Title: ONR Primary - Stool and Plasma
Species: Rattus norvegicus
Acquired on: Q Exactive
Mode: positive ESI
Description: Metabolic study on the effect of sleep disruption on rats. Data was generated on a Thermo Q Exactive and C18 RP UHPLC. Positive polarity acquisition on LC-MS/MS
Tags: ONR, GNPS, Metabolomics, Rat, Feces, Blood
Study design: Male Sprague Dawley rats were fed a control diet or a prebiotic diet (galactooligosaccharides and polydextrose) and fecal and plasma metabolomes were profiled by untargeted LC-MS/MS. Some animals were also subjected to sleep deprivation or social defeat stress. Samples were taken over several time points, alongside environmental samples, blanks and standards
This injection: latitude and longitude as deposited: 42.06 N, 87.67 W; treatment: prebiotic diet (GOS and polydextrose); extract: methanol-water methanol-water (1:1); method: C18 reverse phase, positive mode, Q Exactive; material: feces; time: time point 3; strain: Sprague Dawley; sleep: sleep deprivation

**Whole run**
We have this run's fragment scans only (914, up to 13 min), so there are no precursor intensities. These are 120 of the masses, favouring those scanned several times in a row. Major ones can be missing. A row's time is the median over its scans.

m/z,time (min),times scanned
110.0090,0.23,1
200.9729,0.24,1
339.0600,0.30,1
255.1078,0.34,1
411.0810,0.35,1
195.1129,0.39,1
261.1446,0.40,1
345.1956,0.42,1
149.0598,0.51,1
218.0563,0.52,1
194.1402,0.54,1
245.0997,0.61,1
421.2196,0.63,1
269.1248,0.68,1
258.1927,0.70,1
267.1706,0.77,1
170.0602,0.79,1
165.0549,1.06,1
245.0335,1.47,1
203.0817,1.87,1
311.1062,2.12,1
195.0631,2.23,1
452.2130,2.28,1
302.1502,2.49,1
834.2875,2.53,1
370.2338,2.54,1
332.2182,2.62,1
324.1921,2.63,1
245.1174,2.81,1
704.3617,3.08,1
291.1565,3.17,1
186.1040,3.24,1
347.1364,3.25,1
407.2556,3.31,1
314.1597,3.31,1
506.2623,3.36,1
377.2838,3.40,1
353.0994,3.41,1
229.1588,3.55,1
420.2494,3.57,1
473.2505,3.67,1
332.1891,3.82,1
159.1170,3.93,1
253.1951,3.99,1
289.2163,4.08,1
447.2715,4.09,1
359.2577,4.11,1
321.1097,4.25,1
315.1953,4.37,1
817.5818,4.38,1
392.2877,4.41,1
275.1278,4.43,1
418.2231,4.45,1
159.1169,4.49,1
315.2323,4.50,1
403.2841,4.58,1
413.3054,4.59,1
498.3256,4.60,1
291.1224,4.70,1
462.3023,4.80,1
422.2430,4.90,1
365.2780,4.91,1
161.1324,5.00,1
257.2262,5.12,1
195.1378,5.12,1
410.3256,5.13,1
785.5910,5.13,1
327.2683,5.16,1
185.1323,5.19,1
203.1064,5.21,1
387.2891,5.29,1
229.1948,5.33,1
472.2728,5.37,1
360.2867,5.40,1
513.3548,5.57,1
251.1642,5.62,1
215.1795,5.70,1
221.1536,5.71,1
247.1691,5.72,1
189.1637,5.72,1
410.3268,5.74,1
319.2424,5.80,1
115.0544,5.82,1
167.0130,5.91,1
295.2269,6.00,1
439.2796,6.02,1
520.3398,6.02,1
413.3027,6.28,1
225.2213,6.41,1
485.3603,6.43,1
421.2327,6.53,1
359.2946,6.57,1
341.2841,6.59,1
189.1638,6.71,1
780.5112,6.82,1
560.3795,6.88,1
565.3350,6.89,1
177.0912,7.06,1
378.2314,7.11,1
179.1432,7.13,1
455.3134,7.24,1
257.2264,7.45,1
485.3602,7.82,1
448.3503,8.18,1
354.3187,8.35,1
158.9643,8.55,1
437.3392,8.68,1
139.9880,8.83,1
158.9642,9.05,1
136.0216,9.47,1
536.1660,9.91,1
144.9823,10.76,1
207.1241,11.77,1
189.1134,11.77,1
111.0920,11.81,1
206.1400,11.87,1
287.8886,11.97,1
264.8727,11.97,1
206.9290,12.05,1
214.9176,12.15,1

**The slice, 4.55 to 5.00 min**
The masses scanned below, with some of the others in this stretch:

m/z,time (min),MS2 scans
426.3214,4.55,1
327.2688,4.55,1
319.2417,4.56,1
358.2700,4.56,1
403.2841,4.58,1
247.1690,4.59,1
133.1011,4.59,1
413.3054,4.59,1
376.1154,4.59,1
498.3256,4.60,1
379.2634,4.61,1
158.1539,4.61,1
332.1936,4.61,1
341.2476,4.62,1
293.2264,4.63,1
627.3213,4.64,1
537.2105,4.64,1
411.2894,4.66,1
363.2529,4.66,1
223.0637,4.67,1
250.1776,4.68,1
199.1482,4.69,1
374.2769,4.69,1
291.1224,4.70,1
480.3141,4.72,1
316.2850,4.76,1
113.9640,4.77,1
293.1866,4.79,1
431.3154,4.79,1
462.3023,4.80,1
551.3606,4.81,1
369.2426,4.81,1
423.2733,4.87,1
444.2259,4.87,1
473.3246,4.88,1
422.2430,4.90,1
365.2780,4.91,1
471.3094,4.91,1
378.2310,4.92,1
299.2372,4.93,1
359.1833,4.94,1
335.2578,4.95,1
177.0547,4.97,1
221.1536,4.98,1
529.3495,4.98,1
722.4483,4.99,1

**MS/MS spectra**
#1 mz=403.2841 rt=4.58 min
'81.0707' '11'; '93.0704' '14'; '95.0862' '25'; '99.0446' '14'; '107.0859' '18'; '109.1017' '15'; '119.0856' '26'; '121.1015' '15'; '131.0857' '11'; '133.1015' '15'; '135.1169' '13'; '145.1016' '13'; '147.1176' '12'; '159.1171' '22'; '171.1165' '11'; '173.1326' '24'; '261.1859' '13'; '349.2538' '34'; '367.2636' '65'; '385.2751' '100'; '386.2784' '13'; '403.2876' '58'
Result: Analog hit: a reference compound | CC(CCC(=O)O)C1CCC2C3CC(=O)C4CC(O)CCC4(C)C3CCC12C | [M+H-H2O]+ | delta +30.0106 | +CH2O. Ion formula C25H39O4+. The link is tentative.
Annotated peaks:
- m/z 95.0862 C7H11+
- m/z 107.0859 C8H11+
- m/z 109.1017 C8H13+
- m/z 119.0856 C9H11+
- m/z 121.1015 C9H13+
- m/z 131.0857 C10H11+
- m/z 133.1015 C10H13+
- m/z 135.1169 C10H15+
- m/z 145.1016 C11H13+
- m/z 147.1176 C11H15+
- m/z 159.1171 C12H15+
- m/z 171.1165 C13H15+
- m/z 173.1326 C13H17+
- m/z 261.1859 C17H25O2+
- m/z 349.2538 C25H33O+
- m/z 367.2636 C25H35O2+
- m/z 385.2751 C25H37O3+
- m/z 403.2876 C25H39O4+ precursor

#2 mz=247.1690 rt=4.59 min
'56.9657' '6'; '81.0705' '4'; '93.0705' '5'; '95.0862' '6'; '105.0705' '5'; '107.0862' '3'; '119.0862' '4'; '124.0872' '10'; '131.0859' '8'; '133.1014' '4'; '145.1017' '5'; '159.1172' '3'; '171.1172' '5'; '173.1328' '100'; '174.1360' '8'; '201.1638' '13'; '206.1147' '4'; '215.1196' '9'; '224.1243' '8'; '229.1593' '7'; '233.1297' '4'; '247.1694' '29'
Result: Composition C16H23O2+; not identified further. Confidence 1.00.
Annotated peaks:
- m/z 93.0705 C7H9+
- m/z 95.0862 C7H11+
- m/z 105.0705 C8H9+
- m/z 131.0859 C10H11+
- m/z 145.1017 C11H13+
- m/z 171.1172 C13H15+
- m/z 173.1328 C13H17+
- m/z 201.1638 C15H21+
- m/z 229.1593 C16H21O+
- m/z 247.1694 C16H23O2+ precursor

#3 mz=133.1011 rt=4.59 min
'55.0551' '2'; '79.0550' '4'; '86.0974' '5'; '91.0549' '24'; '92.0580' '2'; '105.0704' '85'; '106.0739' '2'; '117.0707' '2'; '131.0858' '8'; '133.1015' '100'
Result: Composition C10H13+; not identified further. Confidence 1.00.
Annotated peaks:
- m/z 79.0550 C6H7+
- m/z 91.0549 C7H7+
- m/z 105.0704 C8H9+
- m/z 133.1015 C10H13+ precursor

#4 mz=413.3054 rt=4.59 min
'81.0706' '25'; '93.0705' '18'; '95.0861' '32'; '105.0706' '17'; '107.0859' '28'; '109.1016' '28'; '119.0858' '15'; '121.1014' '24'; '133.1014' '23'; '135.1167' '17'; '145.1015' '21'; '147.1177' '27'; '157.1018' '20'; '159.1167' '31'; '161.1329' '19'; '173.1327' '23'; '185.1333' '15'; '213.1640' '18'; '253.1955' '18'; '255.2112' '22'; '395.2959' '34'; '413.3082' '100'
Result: Composition C27H41O3+; not identified further. Confidence 1.00. Likely class: Steroids and steroid derivatives.
Annotated peaks:
- m/z 81.0706 C6H9+
- m/z 93.0705 C7H9+
- m/z 95.0861 C7H11+
- m/z 105.0706 C8H9+
- m/z 107.0859 C8H11+
- m/z 109.1016 C8H13+
- m/z 119.0858 C9H11+
- m/z 121.1014 C9H13+
- m/z 133.1014 C10H13+
- m/z 135.1167 C10H15+
- m/z 145.1015 C11H13+
- m/z 147.1177 C11H15+
- m/z 157.1018 C12H13+
- m/z 159.1167 C12H15+
- m/z 161.1329 C12H17+
- m/z 173.1327 C13H17+
- m/z 185.1333 C14H17+
- m/z 213.1640 C16H21+
- m/z 253.1955 C19H25+
- m/z 255.2112 C19H27+
- m/z 395.2959 C27H39O2+
- m/z 413.3082 C27H41O3+ precursor

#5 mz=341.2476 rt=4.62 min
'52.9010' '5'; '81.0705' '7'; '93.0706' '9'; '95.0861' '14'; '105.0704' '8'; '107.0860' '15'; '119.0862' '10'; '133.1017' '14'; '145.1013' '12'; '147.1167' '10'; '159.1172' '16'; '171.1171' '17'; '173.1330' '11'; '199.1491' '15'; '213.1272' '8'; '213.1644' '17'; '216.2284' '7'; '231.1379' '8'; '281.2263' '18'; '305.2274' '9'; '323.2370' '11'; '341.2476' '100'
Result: Composition C23H33O2+; not identified further. Confidence 1.00.
Annotated peaks:
- m/z 81.0705 C6H9+
- m/z 93.0706 C7H9+
- m/z 95.0861 C7H11+
- m/z 105.0704 C8H9+
- m/z 107.0860 C8H11+
- m/z 119.0862 C9H11+
- m/z 133.1017 C10H13+
- m/z 145.1013 C11H13+
- m/z 147.1167 C11H15+
- m/z 159.1172 C12H15+
- m/z 171.1171 C13H15+
- m/z 173.1330 C13H17+
- m/z 199.1491 C15H19+
- m/z 213.1272 C15H17O+
- m/z 213.1644 C16H21+
- m/z 231.1379 C15H19O2+
- m/z 281.2263 C21H29+
- m/z 305.2274 C23H29+
- m/z 323.2370 C23H31O+
- m/z 341.2476 C23H33O2+ precursor

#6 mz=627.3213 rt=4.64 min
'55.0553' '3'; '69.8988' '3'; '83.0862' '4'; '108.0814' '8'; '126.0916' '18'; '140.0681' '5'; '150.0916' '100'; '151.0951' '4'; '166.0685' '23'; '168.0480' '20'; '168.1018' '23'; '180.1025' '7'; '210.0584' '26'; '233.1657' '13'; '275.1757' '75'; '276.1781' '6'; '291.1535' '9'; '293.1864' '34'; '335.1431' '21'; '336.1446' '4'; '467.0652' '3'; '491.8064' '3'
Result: C33H47N4O6S+; most likely C33H46N4O6S as [M+H]+. No structure assigned. Confidence 0.81.
Annotated peaks:
- m/z 108.0814 C7H10N+
- m/z 126.0916 C7H12NO+
- m/z 150.0916 C9H12NO+
- m/z 166.0685 C9H12NS+
- m/z 168.0480 C8H10NOS+
- m/z 168.1018 C9H14NO2+
- m/z 180.1025 C10H14NO2+
- m/z 210.0584 C10H12NO2S+
- m/z 233.1657 C14H21N2O+
- m/z 275.1757 C16H23N2O2+
- m/z 291.1535 C16H23N2OS+
- m/z 293.1864 C16H25N2O3+

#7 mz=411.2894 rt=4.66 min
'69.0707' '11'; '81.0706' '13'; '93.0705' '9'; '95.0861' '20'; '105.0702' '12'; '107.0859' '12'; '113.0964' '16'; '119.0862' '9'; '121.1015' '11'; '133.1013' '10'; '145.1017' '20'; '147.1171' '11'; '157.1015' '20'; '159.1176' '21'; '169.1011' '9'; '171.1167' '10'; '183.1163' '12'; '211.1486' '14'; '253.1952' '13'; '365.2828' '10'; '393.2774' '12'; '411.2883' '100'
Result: C27H39O3+; most likely C27H42O5 as [M+H-2H2O]+. No structure assigned. Confidence 0.76.
Annotated peaks:
- m/z 69.0707 C5H9+
- m/z 81.0706 C6H9+
- m/z 93.0705 C7H9+
- m/z 95.0861 C7H11+
- m/z 105.0702 C8H9+
- m/z 107.0859 C8H11+
- m/z 113.0964 C7H13O+
- m/z 119.0862 C9H11+
- m/z 121.1015 C9H13+
- m/z 133.1013 C10H13+
- m/z 145.1017 C11H13+
- m/z 147.1171 C11H15+
- m/z 157.1015 C12H13+
- m/z 159.1176 C12H15+
- m/z 169.1011 C13H13+
- m/z 171.1167 C13H15+
- m/z 211.1486 C16H19+
- m/z 253.1952 C19H25+
- m/z 411.2883 C27H39O3+ precursor

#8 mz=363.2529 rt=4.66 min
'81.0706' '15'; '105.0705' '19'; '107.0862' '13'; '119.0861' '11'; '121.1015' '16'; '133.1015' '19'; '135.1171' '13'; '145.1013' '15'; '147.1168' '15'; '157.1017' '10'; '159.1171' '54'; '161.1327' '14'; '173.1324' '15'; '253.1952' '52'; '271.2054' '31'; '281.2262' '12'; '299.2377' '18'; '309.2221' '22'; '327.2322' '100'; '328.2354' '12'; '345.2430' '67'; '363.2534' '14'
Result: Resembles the [M+H-H2O]+ spectrum of cholic acid (CC(CCC(=O)O)C1CCC2C3C(O)CC4CC(O)CCC4(C)C3CC(O)C12C, m/z 391.2843); the precursor differs by -C2H4. Ion formula C22H35O4+. The scaffold is a hypothesis.
Annotated peaks:
- m/z 81.0706 C6H9+
- m/z 105.0705 C8H9+
- m/z 107.0862 C8H11+
- m/z 119.0861 C9H11+
- m/z 121.1015 C9H13+
- m/z 133.1015 C10H13+
- m/z 135.1171 C10H15+
- m/z 145.1013 C11H13+
- m/z 147.1168 C11H15+
- m/z 157.1017 C12H13+
- m/z 159.1171 C12H15+
- m/z 161.1327 C12H17+
- m/z 173.1324 C13H17+
- m/z 281.2262 C21H29+
- m/z 309.2221 C22H29O+
- m/z 327.2322 C22H31O2+
- m/z 345.2430 C22H33O3+
- m/z 363.2534 C22H35O4+ precursor

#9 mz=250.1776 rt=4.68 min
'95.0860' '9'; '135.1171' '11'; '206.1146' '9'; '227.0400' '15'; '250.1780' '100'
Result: Composition C13H25NNaO2+; not identified further. This ion alone may not settle the call.

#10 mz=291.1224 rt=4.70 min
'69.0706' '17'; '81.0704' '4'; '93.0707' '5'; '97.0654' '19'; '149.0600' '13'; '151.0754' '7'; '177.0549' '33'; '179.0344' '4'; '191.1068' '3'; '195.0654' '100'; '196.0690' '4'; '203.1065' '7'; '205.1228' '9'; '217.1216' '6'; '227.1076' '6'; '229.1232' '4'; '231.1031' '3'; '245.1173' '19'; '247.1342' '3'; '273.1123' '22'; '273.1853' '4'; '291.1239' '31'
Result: C16H19O5+; most likely C16H18O5 as [M+H]+. No structure assigned. Confidence 0.81.
Annotated peaks:
- m/z 69.0706 C5H9+
- m/z 93.0707 C7H9+
- m/z 97.0654 C6H9O+
- m/z 149.0600 C9H9O2+
- m/z 151.0754 C9H11O2+
- m/z 177.0549 C10H9O3+
- m/z 179.0344 C9H7O4+
- m/z 195.0654 C10H11O4+
- m/z 203.1065 C13H15O2+
- m/z 205.1228 C13H17O2+
- m/z 227.1076 C15H15O2+
- m/z 229.1232 C15H17O2+
- m/z 245.1173 C15H17O3+
- m/z 273.1123 C16H17O4+
- m/z 291.1239 C16H19O5+ precursor

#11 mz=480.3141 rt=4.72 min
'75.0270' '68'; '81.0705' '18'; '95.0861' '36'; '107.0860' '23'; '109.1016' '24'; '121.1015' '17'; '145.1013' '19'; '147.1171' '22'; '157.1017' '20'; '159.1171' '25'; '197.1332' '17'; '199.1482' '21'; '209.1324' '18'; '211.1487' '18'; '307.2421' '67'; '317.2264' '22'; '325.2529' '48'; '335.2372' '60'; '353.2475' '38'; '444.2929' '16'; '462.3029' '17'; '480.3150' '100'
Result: Composition C27H46NO4S+; not identified further. Confidence 0.97.
Annotated peaks:
- m/z 75.0270 C3H7S+
- m/z 81.0705 C6H9+
- m/z 95.0861 C7H11+
- m/z 107.0860 C8H11+
- m/z 109.1016 C8H13+
- m/z 121.1015 C9H13+
- m/z 145.1013 C11H13+
- m/z 147.1171 C11H15+
- m/z 157.1017 C12H13+
- m/z 159.1171 C12H15+
- m/z 197.1332 C15H17+
- m/z 199.1482 C15H19+
- m/z 209.1324 C16H17+
- m/z 211.1487 C16H19+
- m/z 317.2264 C24H29+
- m/z 325.2529 C23H33O+
- m/z 335.2372 C24H31O+
- m/z 353.2475 C24H33O2+
- m/z 444.2929 C27H42NO2S+
- m/z 480.3150 C27H46NO4S+ precursor

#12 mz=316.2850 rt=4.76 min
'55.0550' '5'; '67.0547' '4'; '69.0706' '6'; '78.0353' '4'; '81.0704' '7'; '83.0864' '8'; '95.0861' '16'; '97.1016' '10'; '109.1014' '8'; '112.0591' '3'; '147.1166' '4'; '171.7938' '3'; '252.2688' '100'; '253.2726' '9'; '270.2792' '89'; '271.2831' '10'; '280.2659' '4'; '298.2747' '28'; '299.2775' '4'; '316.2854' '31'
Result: C18H38NO3+; most likely C18H37NO3 as [M+H]+. No structure assigned. Confidence 0.99.
Annotated peaks:
- m/z 55.0550 C4H7+
- m/z 69.0706 C5H9+
- m/z 81.0704 C6H9+
- m/z 83.0864 C6H11+
- m/z 95.0861 C7H11+
- m/z 97.1016 C7H13+
- m/z 109.1014 C8H13+
- m/z 147.1166 C11H15+
- m/z 252.2688 C17H34N+
- m/z 270.2792 C17H36NO+
- m/z 298.2747 C18H36NO2+
- m/z 316.2854 C18H38NO3+ precursor

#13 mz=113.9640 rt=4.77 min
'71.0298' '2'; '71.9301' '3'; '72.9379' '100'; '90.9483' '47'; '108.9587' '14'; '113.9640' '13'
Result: Probably not a sample metabolite as such: iron adduct ion, FeC2H4NO+. Confidence 0.97.

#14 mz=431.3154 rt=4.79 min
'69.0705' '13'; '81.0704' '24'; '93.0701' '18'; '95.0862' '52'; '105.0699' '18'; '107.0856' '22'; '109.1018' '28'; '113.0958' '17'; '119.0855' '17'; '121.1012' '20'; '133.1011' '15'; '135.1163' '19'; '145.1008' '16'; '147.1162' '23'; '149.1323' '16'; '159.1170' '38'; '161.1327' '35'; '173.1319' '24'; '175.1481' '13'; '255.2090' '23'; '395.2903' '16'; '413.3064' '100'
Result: Composition C27H43O4+; not identified further. Confidence 1.00.
Annotated peaks:
- m/z 69.0705 C5H9+
- m/z 81.0704 C6H9+
- m/z 93.0701 C7H9+
- m/z 95.0862 C7H11+
- m/z 105.0699 C8H9+
- m/z 107.0856 C8H11+
- m/z 109.1018 C8H13+
- m/z 113.0958 C7H13O+
- m/z 119.0855 C9H11+
- m/z 121.1012 C9H13+
- m/z 133.1011 C10H13+
- m/z 135.1163 C10H15+
- m/z 145.1008 C11H13+
- m/z 149.1323 C11H17+
- m/z 159.1170 C12H15+
- m/z 161.1327 C12H17+
- m/z 175.1481 C13H19+
- m/z 413.3064 C27H41O3+

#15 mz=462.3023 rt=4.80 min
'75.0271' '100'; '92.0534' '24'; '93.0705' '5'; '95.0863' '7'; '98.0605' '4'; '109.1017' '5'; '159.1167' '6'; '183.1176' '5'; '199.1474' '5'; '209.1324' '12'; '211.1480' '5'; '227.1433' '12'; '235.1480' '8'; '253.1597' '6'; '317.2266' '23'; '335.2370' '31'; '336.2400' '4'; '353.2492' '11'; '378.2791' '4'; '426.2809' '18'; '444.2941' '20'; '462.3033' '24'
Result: [M+H-H2O]+ of C27H45NO4S; best candidate, uncertain: CSCCNC(=O)CCC(C)C1CCC2C3C(=O)CC4CC(O)CCC4(C)C3CC(O)C12C. Confidence 0.56.
Ranked candidates for C27H45NO4S [M+H-H2O]+:
- CSCCNC(=O)CCC(C)C1CCC2C3C(=O)CC4CC(O)CCC4(C)C3CC(O)C12C 0.56
- none of these 0.44
Annotated peaks:
- m/z 75.0271 C3H7S+
- m/z 92.0534 C3H10NS+
- m/z 93.0705 C7H9+
- m/z 95.0863 C7H11+
- m/z 109.1017 C8H13+
- m/z 159.1167 C12H15+
- m/z 183.1176 C14H15+
- m/z 209.1324 C16H17+
- m/z 211.1480 C16H19+
- m/z 227.1433 C16H19O+
- m/z 235.1480 C18H19+
- m/z 253.1597 C18H21O+
- m/z 317.2266 C24H29+
- m/z 335.2370 C24H31O+
- m/z 353.2492 C24H33O2+
- m/z 444.2941 C27H42NO2S+
- m/z 462.3033 C27H44NO3S+ precursor

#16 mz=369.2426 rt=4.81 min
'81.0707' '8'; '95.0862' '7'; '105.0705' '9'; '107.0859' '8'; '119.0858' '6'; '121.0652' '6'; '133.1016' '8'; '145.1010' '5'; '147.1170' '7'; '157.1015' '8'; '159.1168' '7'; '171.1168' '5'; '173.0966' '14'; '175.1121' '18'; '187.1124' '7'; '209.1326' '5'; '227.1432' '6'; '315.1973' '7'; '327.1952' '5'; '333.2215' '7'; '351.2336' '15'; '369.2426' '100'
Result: Composition C24H33O3+; not identified further. Confidence 1.00. Likely class: Steroids and steroid derivatives.
Annotated peaks:
- m/z 81.0707 C6H9+
- m/z 95.0862 C7H11+
- m/z 105.0705 C8H9+
- m/z 107.0859 C8H11+
- m/z 119.0858 C9H11+
- m/z 121.0652 C8H9O+
- m/z 133.1016 C10H13+
- m/z 145.1010 C11H13+
- m/z 147.1170 C11H15+
- m/z 157.1015 C12H13+
- m/z 159.1168 C12H15+
- m/z 171.1168 C13H15+
- m/z 173.0966 C12H13O+
- m/z 175.1121 C12H15O+
- m/z 187.1124 C13H15O+
- m/z 209.1326 C16H17+
- m/z 227.1432 C16H19O+
- m/z 315.1973 C20H27O3+
- m/z 327.1952 C21H27O3+
- m/z 333.2215 C24H29O+
- m/z 351.2336 C24H31O2+
- m/z 369.2426 C24H33O3+ precursor

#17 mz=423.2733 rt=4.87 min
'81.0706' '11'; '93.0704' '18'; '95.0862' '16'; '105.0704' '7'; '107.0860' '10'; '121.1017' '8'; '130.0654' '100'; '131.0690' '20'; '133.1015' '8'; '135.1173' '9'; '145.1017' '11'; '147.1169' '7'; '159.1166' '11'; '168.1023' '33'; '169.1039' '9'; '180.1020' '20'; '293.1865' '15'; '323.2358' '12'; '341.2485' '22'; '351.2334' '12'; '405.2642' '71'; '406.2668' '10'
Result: Composition C24H39O6+; not identified further. This scan alone may not settle the call.

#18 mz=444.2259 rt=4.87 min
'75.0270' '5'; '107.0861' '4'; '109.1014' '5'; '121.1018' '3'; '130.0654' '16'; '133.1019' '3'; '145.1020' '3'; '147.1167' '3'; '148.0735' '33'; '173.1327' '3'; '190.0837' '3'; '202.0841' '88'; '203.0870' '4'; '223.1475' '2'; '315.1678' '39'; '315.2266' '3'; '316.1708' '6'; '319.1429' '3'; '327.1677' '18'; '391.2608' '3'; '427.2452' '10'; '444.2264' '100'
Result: Tentative composition C25H31N3NaO3+. Confidence 0.89.
Annotated peaks:
- m/z 107.0861 C8H11+
- m/z 109.1014 C8H13+
- m/z 130.0654 C9H8N+
- m/z 148.0735 C7H11NNaO+
- m/z 202.0841 C10H13NNaO2+
- m/z 315.1678 C16H24N2NaO3+
- m/z 327.1677 C17H24N2NaO3+
- m/z 444.2264 C25H31N3NaO3+ precursor

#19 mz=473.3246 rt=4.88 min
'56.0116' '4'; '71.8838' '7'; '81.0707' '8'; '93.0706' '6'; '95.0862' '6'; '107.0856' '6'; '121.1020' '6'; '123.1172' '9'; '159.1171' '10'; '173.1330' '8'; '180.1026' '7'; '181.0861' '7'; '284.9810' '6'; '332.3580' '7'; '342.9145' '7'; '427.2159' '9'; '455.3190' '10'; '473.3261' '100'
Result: Tentative composition C29H45O5+. This scan alone may not settle the call. Confidence 0.68.
Annotated peaks:
- m/z 81.0707 C6H9+
- m/z 93.0706 C7H9+
- m/z 95.0862 C7H11+
- m/z 107.0856 C8H11+
- m/z 121.1020 C9H13+
- m/z 123.1172 C9H15+
- m/z 159.1171 C12H15+
- m/z 173.1330 C13H17+
- m/z 181.0861 C10H13O3+
- m/z 473.3261 C29H45O5+ precursor

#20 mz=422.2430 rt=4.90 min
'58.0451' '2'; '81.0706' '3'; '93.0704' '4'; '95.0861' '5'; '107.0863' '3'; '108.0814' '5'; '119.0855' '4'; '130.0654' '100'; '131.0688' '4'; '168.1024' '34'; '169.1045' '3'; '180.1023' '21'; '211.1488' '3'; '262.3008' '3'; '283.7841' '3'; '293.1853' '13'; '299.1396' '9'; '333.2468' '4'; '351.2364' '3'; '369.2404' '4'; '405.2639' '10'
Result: C25H32N3O3+; most likely C25H31N3O3 as [M+H]+. No structure assigned. Confidence 0.87.
Annotated peaks:
- m/z 93.0704 C7H9+
- m/z 95.0861 C7H11+
- m/z 108.0814 C7H10N+
- m/z 130.0654 C9H8N+
- m/z 168.1024 C9H14NO2+
- m/z 180.1023 C10H14NO2+
- m/z 299.1396 C17H19N2O3+

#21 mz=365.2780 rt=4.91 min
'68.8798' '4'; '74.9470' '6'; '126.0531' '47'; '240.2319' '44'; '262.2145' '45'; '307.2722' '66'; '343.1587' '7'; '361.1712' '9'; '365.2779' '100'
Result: Lauramidopropyl betaine, CCCCCCCCCCCC(=O)NCCC[N+](C)(C)CC(=O)[O-] or a close isomer (C19H38N2O3, [M+Na]+). Confidence 0.93. Likely class: Carboxylic acids and derivatives.
Annotated peaks:
- m/z 126.0531 C4H9NNaO2+
- m/z 240.2319 C15H30NO+
- m/z 262.2145 C15H29NNaO+
- m/z 307.2722 C17H36N2NaO+
- m/z 365.2779 C19H38N2NaO3+ precursor

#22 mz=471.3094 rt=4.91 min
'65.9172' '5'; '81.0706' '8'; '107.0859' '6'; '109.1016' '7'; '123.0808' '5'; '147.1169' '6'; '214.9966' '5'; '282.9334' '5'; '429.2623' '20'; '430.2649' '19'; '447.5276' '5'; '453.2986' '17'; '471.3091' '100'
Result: Tentative composition C27H44NaO5+. Confidence 0.71.
Annotated peaks:
- m/z 81.0706 C6H9+
- m/z 107.0859 C8H11+
- m/z 109.1016 C8H13+
- m/z 123.0808 C8H11O+
- m/z 147.1169 C11H15+
- m/z 429.2623 C24H38NaO5+
- m/z 453.2986 C27H42NaO4+
- m/z 471.3091 C27H44NaO5+ precursor

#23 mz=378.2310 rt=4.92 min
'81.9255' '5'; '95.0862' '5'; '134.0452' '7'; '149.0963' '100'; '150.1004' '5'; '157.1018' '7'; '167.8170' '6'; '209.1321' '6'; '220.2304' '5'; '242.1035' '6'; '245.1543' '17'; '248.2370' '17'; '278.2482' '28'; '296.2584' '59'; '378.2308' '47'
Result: Formula candidates: C18H36NO5S+ 0.62. Top candidate: [M+H]+ of C18H35NO5S. If C18H36NO5S+: peaks explained: 296.2584 C18H34NO2+, 278.2482 C18H32NO+, 245.1543 C16H21O2+, 157.1018 C12H13+, 149.0963 C10H13O+, 134.0452 C4H8NO4+, 95.0862 C7H11+.

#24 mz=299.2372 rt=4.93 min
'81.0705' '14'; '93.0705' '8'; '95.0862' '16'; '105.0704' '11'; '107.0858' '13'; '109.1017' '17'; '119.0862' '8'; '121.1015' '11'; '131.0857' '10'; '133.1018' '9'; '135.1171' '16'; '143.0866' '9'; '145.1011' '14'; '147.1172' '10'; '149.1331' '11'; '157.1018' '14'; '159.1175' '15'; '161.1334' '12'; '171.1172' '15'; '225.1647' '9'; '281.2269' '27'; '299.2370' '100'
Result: Composition C21H31O+; not identified further. Confidence 1.00.
Annotated peaks:
- m/z 81.0705 C6H9+
- m/z 93.0705 C7H9+
- m/z 95.0862 C7H11+
- m/z 105.0704 C8H9+
- m/z 107.0858 C8H11+
- m/z 109.1017 C8H13+
- m/z 119.0862 C9H11+
- m/z 121.1015 C9H13+
- m/z 131.0857 C10H11+
- m/z 133.1018 C10H13+
- m/z 135.1171 C10H15+
- m/z 143.0866 C11H11+
- m/z 145.1011 C11H13+
- m/z 147.1172 C11H15+
- m/z 149.1331 C11H17+
- m/z 157.1018 C12H13+
- m/z 159.1175 C12H15+
- m/z 161.1334 C12H17+
- m/z 171.1172 C13H15+
- m/z 225.1647 C17H21+
- m/z 281.2269 C21H29+
- m/z 299.2370 C21H31O+ precursor

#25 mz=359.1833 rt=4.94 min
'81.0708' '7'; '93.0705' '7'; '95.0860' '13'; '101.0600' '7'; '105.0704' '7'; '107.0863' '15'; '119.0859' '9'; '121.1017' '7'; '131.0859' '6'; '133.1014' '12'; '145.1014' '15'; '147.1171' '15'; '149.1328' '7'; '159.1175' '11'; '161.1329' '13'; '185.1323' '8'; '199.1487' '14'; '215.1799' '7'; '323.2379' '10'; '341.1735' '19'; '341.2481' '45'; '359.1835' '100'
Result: C19H28NaO5+; most likely C19H28O5 as [M+Na]+. No structure assigned. Confidence 0.76.
Annotated peaks:
- m/z 81.0708 C6H9+
- m/z 93.0705 C7H9+
- m/z 95.0860 C7H11+
- m/z 101.0600 C5H9O2+
- m/z 105.0704 C8H9+
- m/z 107.0863 C8H11+
- m/z 119.0859 C9H11+
- m/z 121.1017 C9H13+
- m/z 131.0859 C10H11+
- m/z 133.1014 C10H13+
- m/z 145.1014 C11H13+
- m/z 147.1171 C11H15+
- m/z 149.1328 C11H17+
- m/z 159.1175 C12H15+
- m/z 161.1329 C12H17+
- m/z 185.1323 C14H17+
- m/z 199.1487 C15H19+
- m/z 215.1799 C16H23+
- m/z 341.1735 C19H26NaO4+
- m/z 359.1835 C19H28NaO5+ precursor

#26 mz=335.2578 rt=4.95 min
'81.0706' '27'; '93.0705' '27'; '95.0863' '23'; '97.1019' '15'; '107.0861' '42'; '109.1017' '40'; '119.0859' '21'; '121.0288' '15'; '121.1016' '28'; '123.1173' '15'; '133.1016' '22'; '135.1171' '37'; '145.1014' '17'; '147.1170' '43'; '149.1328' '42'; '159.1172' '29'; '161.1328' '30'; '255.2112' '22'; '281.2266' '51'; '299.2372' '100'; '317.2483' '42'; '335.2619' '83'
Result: Formula C21H34O3, ion [M+H]+. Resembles 11-Keto-pregnanediol (OC1CCC2(C)C(CCC3C4CCC(C(C)O)C4(C)CC(=O)C32)C1) but not peak for peak; possibly an isomer.
Annotated peaks:
- m/z 95.0863 C7H11+
- m/z 107.0861 C8H11+
- m/z 109.1017 C8H13+
- m/z 119.0859 C9H11+
- m/z 121.1016 C9H13+
- m/z 123.1173 C9H15+
- m/z 133.1016 C10H13+
- m/z 135.1171 C10H15+
- m/z 145.1014 C11H13+
- m/z 147.1170 C11H15+
- m/z 149.1328 C11H17+
- m/z 159.1172 C12H15+
- m/z 161.1328 C12H17+
- m/z 255.2112 C19H27+
- m/z 281.2266 C21H29+
- m/z 299.2372 C21H31O+
- m/z 317.2483 C21H33O2+
- m/z 335.2619 C21H35O3+ precursor

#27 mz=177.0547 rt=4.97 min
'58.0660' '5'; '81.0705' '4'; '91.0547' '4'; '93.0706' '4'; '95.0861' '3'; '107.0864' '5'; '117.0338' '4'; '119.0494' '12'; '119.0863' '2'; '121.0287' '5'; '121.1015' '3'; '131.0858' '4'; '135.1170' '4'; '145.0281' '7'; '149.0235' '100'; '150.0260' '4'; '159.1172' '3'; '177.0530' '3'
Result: Composition C10H9O3+; not identified further. Confidence 0.96.
Ranked candidates for C10H10O4 [M+H-H2O]+:
- Monoethyl phthalate, CCOC(=O)c1ccccc1C(=O)O 0.19
- none of these 0.81
Annotated peaks:
- m/z 93.0706 C7H9+
- m/z 117.0338 C8H5O+
- m/z 119.0494 C8H7O+
- m/z 121.0287 C7H5O2+
- m/z 145.0281 C9H5O2+
- m/z 149.0235 C8H5O3+
- m/z 177.0530 C10H9O3+ precursor

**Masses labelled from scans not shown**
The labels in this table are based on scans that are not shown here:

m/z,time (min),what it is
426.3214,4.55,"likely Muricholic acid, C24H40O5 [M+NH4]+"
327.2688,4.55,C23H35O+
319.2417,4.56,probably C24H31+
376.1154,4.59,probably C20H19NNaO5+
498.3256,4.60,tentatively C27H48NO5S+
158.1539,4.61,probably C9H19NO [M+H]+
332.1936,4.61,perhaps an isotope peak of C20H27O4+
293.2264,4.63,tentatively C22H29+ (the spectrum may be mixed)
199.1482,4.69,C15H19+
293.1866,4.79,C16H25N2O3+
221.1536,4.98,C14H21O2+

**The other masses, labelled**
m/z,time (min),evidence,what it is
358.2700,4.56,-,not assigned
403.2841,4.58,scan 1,C25H39O4+
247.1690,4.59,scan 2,C16H23O2+
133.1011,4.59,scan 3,C10H13+
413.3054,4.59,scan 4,C27H41O3+
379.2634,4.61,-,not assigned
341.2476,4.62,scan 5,C23H33O2+
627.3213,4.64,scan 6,probably C33H46N4O6S [M+H]+
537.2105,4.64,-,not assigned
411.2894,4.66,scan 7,probably C27H42O5 [M+H-2H2O]+
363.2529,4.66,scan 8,C22H35O4+
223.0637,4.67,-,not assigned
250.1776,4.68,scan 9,probably C13H25NNaO2+
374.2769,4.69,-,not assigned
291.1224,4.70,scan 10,probably C16H18O5 [M+H]+
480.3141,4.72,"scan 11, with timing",probably [M+H]+ of the molecule that gives 462.3023 (C27H45NO4S)
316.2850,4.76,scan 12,probably C18H37NO3 [M+H]+
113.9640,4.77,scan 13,probably an iron adduct ion
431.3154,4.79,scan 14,C27H43O4+
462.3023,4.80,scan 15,"tentatively CSCCNC(=O)CCC(C)C1CCC2C3C(=O)CC4CC(O)CCC4(C)C3CC(O)C12C, C27H45NO4S [M+H-H2O]+"
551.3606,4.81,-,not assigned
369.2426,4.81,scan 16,C24H33O3+
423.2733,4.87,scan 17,probably C24H39O6+
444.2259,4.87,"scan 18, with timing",probably [M+Na]+ of the molecule that gives 422.2430 (C25H31N3O3)
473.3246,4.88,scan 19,tentatively C29H45O5+
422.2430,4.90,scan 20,probably C25H31N3O3 [M+H]+
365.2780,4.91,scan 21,"Lauramidopropyl betaine or an isomer, C19H38N2O3 [M+Na]+, usually a lab contaminant"
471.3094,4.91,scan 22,tentatively C27H44NaO5+
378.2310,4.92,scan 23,not assigned
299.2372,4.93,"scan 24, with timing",probably [M+H-2H2O]+ of the molecule that gives 335.2578 (tentatively 11-Keto-pregnanediol or an isomer)
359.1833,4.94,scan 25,probably C19H28O5 [M+Na]+
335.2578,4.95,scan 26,"tentatively 11-Keto-pregnanediol or an isomer, C21H34O3 [M+H]+"
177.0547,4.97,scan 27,C10H9O3+
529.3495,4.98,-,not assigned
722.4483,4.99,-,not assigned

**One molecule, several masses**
- At 4.80 min, 2 masses probably come from one molecule, tentatively CSCCNC(=O)CCC(C)C1CCC2C3C(=O)CC4CC(O)CCC4(C)C3CC(O)C12C (C27H45NO4S): 462.3023 [M+H-H2O]+ and 480.3141 [M+H]+.
- At 4.90 min, 2 masses probably come from one molecule, C25H31N3O3: 422.2430 [M+H]+ and 444.2259 [M+Na]+.
- At 4.95 min, 2 masses probably come from one molecule, tentatively 11-Keto-pregnanediol or an isomer (C21H34O3): 335.2578 [M+H]+ and 299.2372 [M+H-2H2O]+.